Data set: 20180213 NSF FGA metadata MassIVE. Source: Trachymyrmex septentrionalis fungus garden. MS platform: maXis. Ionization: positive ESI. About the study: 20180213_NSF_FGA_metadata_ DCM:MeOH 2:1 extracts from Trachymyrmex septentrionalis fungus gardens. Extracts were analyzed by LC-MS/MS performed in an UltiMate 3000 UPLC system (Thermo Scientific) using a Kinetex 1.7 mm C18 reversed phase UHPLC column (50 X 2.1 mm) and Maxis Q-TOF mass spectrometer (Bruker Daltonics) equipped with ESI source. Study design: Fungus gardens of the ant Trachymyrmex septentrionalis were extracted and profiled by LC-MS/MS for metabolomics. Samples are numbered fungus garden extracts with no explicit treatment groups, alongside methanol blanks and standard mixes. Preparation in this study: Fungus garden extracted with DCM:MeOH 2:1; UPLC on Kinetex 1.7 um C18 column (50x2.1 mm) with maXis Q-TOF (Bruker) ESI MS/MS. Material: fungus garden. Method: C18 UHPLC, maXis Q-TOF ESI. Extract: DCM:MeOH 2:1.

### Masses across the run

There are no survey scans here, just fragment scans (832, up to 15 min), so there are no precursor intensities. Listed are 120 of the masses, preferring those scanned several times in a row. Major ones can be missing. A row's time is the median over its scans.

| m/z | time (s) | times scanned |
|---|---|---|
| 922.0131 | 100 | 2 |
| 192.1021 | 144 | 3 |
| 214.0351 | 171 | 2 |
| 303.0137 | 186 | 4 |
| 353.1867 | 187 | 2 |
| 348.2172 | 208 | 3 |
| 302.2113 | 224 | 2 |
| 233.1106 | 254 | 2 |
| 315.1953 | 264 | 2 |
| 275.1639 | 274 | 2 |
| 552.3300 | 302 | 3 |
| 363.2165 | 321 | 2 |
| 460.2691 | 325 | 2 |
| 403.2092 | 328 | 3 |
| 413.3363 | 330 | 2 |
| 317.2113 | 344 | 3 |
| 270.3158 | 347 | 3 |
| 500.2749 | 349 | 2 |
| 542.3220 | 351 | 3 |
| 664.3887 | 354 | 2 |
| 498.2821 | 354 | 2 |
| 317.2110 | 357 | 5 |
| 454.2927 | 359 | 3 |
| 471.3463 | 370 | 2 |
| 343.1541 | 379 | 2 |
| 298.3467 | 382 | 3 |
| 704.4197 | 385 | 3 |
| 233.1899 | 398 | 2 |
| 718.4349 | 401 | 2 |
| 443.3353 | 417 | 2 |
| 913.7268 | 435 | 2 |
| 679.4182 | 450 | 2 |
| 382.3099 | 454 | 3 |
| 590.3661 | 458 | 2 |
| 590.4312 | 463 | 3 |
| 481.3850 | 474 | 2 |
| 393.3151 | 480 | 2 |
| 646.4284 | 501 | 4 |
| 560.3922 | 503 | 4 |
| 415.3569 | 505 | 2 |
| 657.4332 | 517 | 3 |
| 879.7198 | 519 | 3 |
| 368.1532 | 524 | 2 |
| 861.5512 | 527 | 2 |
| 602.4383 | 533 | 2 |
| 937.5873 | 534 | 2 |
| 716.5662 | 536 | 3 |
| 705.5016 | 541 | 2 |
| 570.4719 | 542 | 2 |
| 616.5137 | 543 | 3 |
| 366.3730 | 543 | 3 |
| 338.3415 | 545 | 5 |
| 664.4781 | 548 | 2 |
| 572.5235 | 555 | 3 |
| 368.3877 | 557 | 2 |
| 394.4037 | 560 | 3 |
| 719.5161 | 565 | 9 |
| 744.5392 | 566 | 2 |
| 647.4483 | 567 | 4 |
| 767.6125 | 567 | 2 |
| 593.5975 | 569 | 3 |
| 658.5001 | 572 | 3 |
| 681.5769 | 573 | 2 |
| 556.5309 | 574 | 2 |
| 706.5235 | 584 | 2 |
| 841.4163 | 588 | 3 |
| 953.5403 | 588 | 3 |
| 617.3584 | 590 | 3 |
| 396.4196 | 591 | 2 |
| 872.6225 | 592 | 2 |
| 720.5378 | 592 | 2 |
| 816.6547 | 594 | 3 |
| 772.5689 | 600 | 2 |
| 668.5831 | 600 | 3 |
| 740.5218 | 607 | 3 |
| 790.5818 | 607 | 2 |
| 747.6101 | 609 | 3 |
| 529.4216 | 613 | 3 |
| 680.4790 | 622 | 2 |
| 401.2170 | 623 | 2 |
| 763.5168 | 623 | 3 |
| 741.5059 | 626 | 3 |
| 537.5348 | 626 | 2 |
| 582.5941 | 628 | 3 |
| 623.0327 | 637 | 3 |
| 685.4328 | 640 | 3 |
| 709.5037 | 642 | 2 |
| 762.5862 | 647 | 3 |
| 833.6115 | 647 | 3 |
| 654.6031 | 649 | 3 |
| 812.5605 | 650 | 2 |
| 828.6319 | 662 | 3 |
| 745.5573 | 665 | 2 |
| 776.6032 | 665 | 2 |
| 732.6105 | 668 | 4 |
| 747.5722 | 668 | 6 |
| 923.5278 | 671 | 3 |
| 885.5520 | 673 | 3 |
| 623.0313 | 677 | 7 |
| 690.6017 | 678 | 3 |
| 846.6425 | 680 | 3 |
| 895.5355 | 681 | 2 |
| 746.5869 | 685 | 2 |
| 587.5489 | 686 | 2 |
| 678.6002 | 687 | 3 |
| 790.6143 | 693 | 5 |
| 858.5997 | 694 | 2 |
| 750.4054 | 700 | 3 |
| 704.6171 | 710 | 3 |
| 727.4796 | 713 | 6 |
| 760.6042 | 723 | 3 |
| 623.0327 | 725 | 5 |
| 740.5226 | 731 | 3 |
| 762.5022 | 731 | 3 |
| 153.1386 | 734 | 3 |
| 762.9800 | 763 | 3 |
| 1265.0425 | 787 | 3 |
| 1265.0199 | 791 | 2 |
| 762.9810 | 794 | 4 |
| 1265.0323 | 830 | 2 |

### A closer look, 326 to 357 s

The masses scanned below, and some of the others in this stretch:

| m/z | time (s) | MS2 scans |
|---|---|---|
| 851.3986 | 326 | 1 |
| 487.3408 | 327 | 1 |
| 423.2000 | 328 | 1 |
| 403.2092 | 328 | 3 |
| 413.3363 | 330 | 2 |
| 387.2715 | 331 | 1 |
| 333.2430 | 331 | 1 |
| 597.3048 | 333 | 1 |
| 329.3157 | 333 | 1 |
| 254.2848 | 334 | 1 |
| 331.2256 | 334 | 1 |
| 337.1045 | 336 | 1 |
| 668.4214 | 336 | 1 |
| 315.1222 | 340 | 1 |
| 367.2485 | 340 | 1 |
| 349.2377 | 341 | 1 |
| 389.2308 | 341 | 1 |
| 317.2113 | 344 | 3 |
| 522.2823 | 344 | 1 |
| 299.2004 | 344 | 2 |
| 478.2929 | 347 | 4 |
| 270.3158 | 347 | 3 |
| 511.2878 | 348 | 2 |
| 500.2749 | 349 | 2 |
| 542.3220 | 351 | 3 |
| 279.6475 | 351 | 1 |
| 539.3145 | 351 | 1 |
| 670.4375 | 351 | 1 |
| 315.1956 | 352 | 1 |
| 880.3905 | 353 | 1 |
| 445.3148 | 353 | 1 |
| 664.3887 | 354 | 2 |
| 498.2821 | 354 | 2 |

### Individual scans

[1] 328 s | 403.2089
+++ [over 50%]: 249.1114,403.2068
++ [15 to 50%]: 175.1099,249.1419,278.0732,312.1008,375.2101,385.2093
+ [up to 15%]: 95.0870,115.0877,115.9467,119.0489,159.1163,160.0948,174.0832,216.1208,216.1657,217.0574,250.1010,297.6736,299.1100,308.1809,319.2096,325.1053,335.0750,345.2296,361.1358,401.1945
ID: Tentative composition C21H32NaO6+.

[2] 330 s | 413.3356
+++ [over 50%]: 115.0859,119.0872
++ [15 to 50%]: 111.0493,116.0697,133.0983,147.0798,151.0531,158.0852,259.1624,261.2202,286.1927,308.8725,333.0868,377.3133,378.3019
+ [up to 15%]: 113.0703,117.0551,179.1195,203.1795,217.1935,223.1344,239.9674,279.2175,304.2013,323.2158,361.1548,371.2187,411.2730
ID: Mass differences fit 2 H2O to 377.3133. By mass alone: 116.0697 C5H10NO2+, 115.0859 C5H11N2O+. No formula scored well. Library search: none.

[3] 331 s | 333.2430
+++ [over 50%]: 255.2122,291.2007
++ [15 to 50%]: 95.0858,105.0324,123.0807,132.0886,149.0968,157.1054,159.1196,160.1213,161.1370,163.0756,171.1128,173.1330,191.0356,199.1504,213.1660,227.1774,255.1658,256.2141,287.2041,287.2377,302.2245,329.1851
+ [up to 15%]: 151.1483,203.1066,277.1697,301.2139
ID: Tentative composition C21H33O3+. Some main peaks are unassigned, so the spectrum may be mixed.

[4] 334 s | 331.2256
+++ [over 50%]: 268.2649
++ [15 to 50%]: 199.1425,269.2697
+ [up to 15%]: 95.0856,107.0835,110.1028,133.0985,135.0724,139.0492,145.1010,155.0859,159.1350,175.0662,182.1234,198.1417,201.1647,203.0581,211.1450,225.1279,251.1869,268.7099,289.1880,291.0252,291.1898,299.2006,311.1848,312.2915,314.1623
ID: Tentative composition C21H31O3+. Some main peaks are unassigned, so the spectrum may be mixed.

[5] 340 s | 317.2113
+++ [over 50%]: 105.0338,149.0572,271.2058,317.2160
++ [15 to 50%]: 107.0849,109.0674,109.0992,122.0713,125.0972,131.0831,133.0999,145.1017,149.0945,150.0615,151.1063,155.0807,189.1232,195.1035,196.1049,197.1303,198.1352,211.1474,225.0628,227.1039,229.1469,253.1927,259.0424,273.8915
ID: Mass differences fit CH2O2 to 271.2058. By mass alone: 145.1017 C11H13+, 125.0972 C8H13O+. No formula scored well. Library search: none.

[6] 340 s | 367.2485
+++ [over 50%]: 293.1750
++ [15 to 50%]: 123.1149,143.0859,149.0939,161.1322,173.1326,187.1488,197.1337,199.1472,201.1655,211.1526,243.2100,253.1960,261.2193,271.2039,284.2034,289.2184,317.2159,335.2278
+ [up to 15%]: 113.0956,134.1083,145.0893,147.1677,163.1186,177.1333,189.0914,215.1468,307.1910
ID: Tentative composition C21H35O5+. (p = 0.58).
Peak formulas, by exact mass:
  113.0956 C7H13O+
  143.0859 C11H11+
  161.1322 C12H17+
  173.1326 C13H17+
  187.1488 C14H19+
  189.0914 C12H13O2+
  197.1337 C15H17+
  199.1472 C15H19+
  243.2100 C18H27+
  253.1960 C19H25+
  261.2193 C18H29O+
  271.2039 C19H27O+
  293.1750 C17H25O4+
  307.1910 C18H27O4+

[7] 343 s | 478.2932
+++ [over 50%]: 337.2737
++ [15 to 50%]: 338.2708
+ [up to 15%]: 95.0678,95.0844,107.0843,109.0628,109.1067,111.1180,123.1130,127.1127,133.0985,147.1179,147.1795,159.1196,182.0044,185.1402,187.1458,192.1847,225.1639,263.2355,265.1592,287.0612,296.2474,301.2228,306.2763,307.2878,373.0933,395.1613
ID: Level 3: LPE 18:2 | C23H44NO7P | [M+H]+.
Peak formulas, by exact mass:
  95.0844 C7H11+
  107.0843 C8H11+
  306.2763 C20H36NO+
  337.2737 C21H37O3+
  338.2708 C20H36NO3+

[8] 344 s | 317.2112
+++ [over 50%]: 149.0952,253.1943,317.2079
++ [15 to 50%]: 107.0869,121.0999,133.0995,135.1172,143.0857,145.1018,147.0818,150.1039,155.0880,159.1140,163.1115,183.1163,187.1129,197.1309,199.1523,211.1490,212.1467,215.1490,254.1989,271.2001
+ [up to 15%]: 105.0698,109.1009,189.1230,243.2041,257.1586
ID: Ion C20H29O3+, likely [M+H]+ of C20H28O3; structure open. (p = 0.84). Likely class: Prenol lipids.
Peak formulas, by exact mass:
  105.0698 C8H9+
  109.1009 C8H13+
  121.0999 C9H13+
  133.0995 C10H13+
  135.1172 C10H15+
  143.0857 C11H11+
  145.1018 C11H13+
  149.0952 C10H13O+
  163.1115 C11H15O+
  183.1163 C14H15+
  187.1129 C13H15O+
  197.1309 C15H17+
  211.1490 C16H19+
  253.1943 C19H25+
  317.2079 precursor
Chance of each structure:
  0.04 C=C1C(=O)C23CCC4C(C)(C(=O)O)CCCC4(C)C2CCC1C3 as [M+H]+
  0.04 C=C1C(=O)C23CCC1CC2C1(C)CCCC(C)(C(=O)O)C1CC3 as [M+H]+
  0.04 CC(C)c1ccc2c(c1)C(O)CC1C(C)(C(=O)O)CCCC21C as [M+H]+
  0.03 CC(C)C1(O)C=C2C(=O)CC3C(C)(C(=O)O)CCCC3(C)C2CC1 as [M+H-H2O]+
  0.03 C=CC1(C)CC2CCC3C(C)(C(=O)O)CCCC3(C)C2=CC1=O as [M+H]+
  0.82 not listed

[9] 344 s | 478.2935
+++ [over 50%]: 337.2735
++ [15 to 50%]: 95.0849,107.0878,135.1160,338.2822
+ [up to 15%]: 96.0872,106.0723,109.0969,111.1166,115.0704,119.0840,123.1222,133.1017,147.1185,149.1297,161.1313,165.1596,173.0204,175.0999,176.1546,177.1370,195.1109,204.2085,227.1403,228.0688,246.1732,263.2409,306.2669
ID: [M+H]+ of LPE 18:2, C23H44NO7P (rule-based lipid annotation).
Peak formulas, by exact mass:
  95.0849 C7H11+
  111.1166 C8H15+
  119.0840 C9H11+
  133.1017 C10H13+
  135.1160 C10H15+
  161.1313 C12H17+
  173.0204 C3H10O6P+
  227.1403 C9H24O4P+
  337.2735 C21H37O3+
  338.2822 C17H41NO3P+

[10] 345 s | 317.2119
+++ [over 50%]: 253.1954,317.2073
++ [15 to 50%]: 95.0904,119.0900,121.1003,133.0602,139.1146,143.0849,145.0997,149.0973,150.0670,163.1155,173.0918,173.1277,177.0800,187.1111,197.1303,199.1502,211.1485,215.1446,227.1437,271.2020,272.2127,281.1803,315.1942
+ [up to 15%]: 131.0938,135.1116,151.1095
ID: Mass differences fit CH2O2 + H2O to 253.1954. By mass alone: 143.0849 C11H11+. No formula scored well. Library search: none.

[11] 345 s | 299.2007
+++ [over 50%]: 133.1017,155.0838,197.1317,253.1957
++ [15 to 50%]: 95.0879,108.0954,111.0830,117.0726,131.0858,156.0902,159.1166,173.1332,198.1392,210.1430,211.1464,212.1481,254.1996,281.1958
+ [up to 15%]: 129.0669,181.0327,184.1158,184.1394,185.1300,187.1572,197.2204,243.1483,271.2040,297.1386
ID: Ion C20H27O2+, likely [M+H]+ of C20H26O2; structure open. Some main peaks are unassigned, so the spectrum may be mixed.

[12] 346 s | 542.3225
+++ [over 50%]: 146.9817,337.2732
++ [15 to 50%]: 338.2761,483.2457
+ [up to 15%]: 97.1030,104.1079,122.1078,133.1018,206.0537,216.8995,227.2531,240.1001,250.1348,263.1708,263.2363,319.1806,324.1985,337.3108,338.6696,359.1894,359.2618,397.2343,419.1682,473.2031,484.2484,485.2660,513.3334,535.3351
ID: Tentative composition C28H49NO7P+.

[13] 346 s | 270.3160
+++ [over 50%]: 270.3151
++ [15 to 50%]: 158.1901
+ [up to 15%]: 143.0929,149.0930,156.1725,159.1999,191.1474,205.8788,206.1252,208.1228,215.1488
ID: Tentative composition C18H40N+.

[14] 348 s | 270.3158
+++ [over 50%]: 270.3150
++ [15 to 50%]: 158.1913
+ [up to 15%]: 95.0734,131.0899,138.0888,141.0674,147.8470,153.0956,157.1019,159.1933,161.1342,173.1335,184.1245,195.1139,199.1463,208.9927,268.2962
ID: Tentative composition C18H40N+.

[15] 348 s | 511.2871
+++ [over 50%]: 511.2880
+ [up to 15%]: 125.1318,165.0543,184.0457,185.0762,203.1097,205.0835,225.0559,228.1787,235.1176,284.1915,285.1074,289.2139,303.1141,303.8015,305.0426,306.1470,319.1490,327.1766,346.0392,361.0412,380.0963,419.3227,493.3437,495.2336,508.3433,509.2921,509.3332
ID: Tentative composition C25H44NaO9+. This ion alone may not settle the call.

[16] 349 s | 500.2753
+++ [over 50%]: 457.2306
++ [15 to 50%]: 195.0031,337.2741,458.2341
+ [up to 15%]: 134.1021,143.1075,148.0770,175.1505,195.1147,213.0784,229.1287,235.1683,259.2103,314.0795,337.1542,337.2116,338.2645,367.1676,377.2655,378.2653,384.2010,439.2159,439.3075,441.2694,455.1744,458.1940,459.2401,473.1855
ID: Appears at about the same time as scan 7, and together they fit one molecule, C23H44NO7P, as [M+H]+ there and [M+Na]+ here. A weak lead: LPE 18:2, C23H44NO7P, [M+Na]+. (p = 0.58).
Peak formulas, by exact mass:
  143.1075 C8H15O2+
  195.0031 C3H9NaO6P+
  337.1542 C16H27NaO4P+
  337.2741 C21H37O3+
  338.2645 C18H37NNaO3+
  377.2655 C21H38NaO4+
  457.2306 C21H39NaO7P+

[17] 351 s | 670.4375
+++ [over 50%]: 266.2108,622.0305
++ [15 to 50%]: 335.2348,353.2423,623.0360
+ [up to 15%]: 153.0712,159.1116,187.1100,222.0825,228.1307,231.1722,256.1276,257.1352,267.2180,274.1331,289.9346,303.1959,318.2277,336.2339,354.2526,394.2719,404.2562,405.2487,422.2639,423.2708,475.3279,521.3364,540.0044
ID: Ion C33H60N5O9+, likely [M+H]+ of C33H59N5O9; structure open. (p = 0.75). Likely class: Peptidomimetics.
Peak formulas, by exact mass:
  159.1116 C7H15N2O2+
  222.0825 C5H12N5O5+
  228.1307 C5H18N5O5+
  256.1276 C11H18N3O4+
  257.1352 C8H21N2O7+
  266.2108 C16H28NO2+
  267.2180 C14H27N4O+
  303.1959 C19H27O3+
  336.2339 C23H30NO+
  353.2423 C19H33N2O4+
  354.2526 C22H32N3O+
  394.2719 C21H36N3O4+
  404.2562 C22H34N3O4+
  422.2639 C22H36N3O5+
Chance of each structure for C33H59N5O9 [M+H]+:
  0.38 Stephensiolide I, CCCCCCCCCCCC(=O)NC1C(=O)NC(CO)C(=O)NC(CO)C(=O)NC(C(C)C)C(=O)NC(C(C)CC)C(=O)OC1C
  0.62 not listed

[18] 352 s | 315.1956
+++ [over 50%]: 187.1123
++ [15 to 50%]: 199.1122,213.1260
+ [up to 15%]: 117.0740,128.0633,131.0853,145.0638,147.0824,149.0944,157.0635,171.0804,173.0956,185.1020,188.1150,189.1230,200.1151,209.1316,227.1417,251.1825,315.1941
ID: 1,4a-dimethyl-9-oxo-7-propan-2-yl-3,4,10,10a-tetrahydro-2H-phenanthrene-1-carboxylic acid, C20H26O3, [M+H]+, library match (level 2). SMILES CC(C)c1ccc2c(c1)C(=O)CC1C(C)(C(=O)O)CCCC21C A positional isomer or stereoisomer could give the same spectrum. Belongs to Lipids and lipid-like molecules / Prenol lipids.
Peak formulas, by exact mass:
  131.0853 C10H11+
  145.0638 C10H9O+
  149.0944 C10H13O+
  157.0635 C11H9O+
  171.0804 C12H11O+
  173.0956 C12H13O+
  187.1123 C13H15O+
  199.1122 C14H15O+
  209.1316 C16H17+
  213.1260 C15H17O+
  227.1417 C16H19O+
  315.1941 precursor

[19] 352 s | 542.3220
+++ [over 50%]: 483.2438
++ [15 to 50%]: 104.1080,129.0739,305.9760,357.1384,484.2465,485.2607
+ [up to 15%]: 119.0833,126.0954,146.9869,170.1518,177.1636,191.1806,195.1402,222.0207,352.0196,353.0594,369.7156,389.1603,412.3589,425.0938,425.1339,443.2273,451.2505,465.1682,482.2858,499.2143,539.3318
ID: Tentative composition C28H49NO7P+. Some main peaks are unassigned, so the spectrum may be mixed.

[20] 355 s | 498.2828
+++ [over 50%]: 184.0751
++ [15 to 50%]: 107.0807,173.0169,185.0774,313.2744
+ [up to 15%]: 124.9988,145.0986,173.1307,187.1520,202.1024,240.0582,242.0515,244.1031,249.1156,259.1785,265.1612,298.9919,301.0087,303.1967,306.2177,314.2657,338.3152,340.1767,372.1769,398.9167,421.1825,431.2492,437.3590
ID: Tentative composition C22H45NO9P+. (p = 0.60). Likely class: Glycerophospholipids.
Peak formulas, by exact mass:
  124.9988 C2H6O4P+
  173.1307 C13H17+
  184.0751 C12H10NO+
  303.1967 C19H27O3+
  306.2177 C15H33NO3P+
  313.2744 C19H37O3+
  314.2657 C18H36NO3+
  372.1769 C14H31NO8P+

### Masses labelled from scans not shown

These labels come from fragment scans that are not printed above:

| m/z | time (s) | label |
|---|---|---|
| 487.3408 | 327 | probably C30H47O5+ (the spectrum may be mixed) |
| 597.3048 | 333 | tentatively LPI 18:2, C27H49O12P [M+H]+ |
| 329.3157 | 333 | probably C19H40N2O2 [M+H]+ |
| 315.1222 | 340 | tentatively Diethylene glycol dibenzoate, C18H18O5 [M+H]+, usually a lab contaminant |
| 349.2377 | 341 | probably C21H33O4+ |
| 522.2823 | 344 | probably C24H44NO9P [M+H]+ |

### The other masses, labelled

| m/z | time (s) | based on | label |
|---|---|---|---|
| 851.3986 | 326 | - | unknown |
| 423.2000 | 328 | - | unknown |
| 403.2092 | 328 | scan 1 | tentatively C21H32NaO6+ |
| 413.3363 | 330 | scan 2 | unknown |
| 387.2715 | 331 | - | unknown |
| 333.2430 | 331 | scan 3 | tentatively C21H33O3+ (the spectrum may be mixed) |
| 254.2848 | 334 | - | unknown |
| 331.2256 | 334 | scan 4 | tentatively C21H31O3+ (the spectrum may be mixed) |
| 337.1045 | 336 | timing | probably [M+Na]+ of the molecule that gives 315.1222 (tentatively Diethylene glycol dibenzoate), usually a lab contaminant |
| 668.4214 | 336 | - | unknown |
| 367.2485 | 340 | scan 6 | tentatively C21H35O5+ |
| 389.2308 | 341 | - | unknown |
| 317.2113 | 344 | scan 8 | probably C20H28O3 [M+H]+ |
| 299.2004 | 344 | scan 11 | probably C20H26O2 [M+H]+ (the spectrum may be mixed) |
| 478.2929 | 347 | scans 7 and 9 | LPE 18:2, C23H44NO7P [M+H]+ |
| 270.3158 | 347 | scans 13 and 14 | tentatively C18H40N+ |
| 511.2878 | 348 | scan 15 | tentatively C25H44NaO9+ |
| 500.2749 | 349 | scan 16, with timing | probably [M+Na]+ of the molecule that gives 478.2929 (LPE 18:2) |
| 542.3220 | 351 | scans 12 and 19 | tentatively C28H49NO7P+ |
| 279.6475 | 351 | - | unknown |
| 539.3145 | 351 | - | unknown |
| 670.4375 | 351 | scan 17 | probably C33H59N5O9 [M+H]+ |
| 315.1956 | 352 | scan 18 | putatively 1,4a-dimethyl-9-oxo-7-propan-2-yl-3,4,10,10a-tetrahydro-2H-phenanthrene-1-carboxylic acid, C20H26O3 [M+H]+ |
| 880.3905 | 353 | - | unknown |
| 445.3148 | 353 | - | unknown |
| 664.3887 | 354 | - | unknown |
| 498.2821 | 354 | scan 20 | tentatively C22H45NO9P+ |

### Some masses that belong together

- At 340 s, 2 masses probably come from one molecule, tentatively Diethylene glycol dibenzoate (C18H18O5), usually a lab contaminant: 315.1222 [M+H]+ and 337.1045 [M+Na]+.
- At 347 s, 2 masses probably come from one molecule, LPE 18:2 (C23H44NO7P): 478.2929 [M+H]+ and 500.2749 [M+Na]+.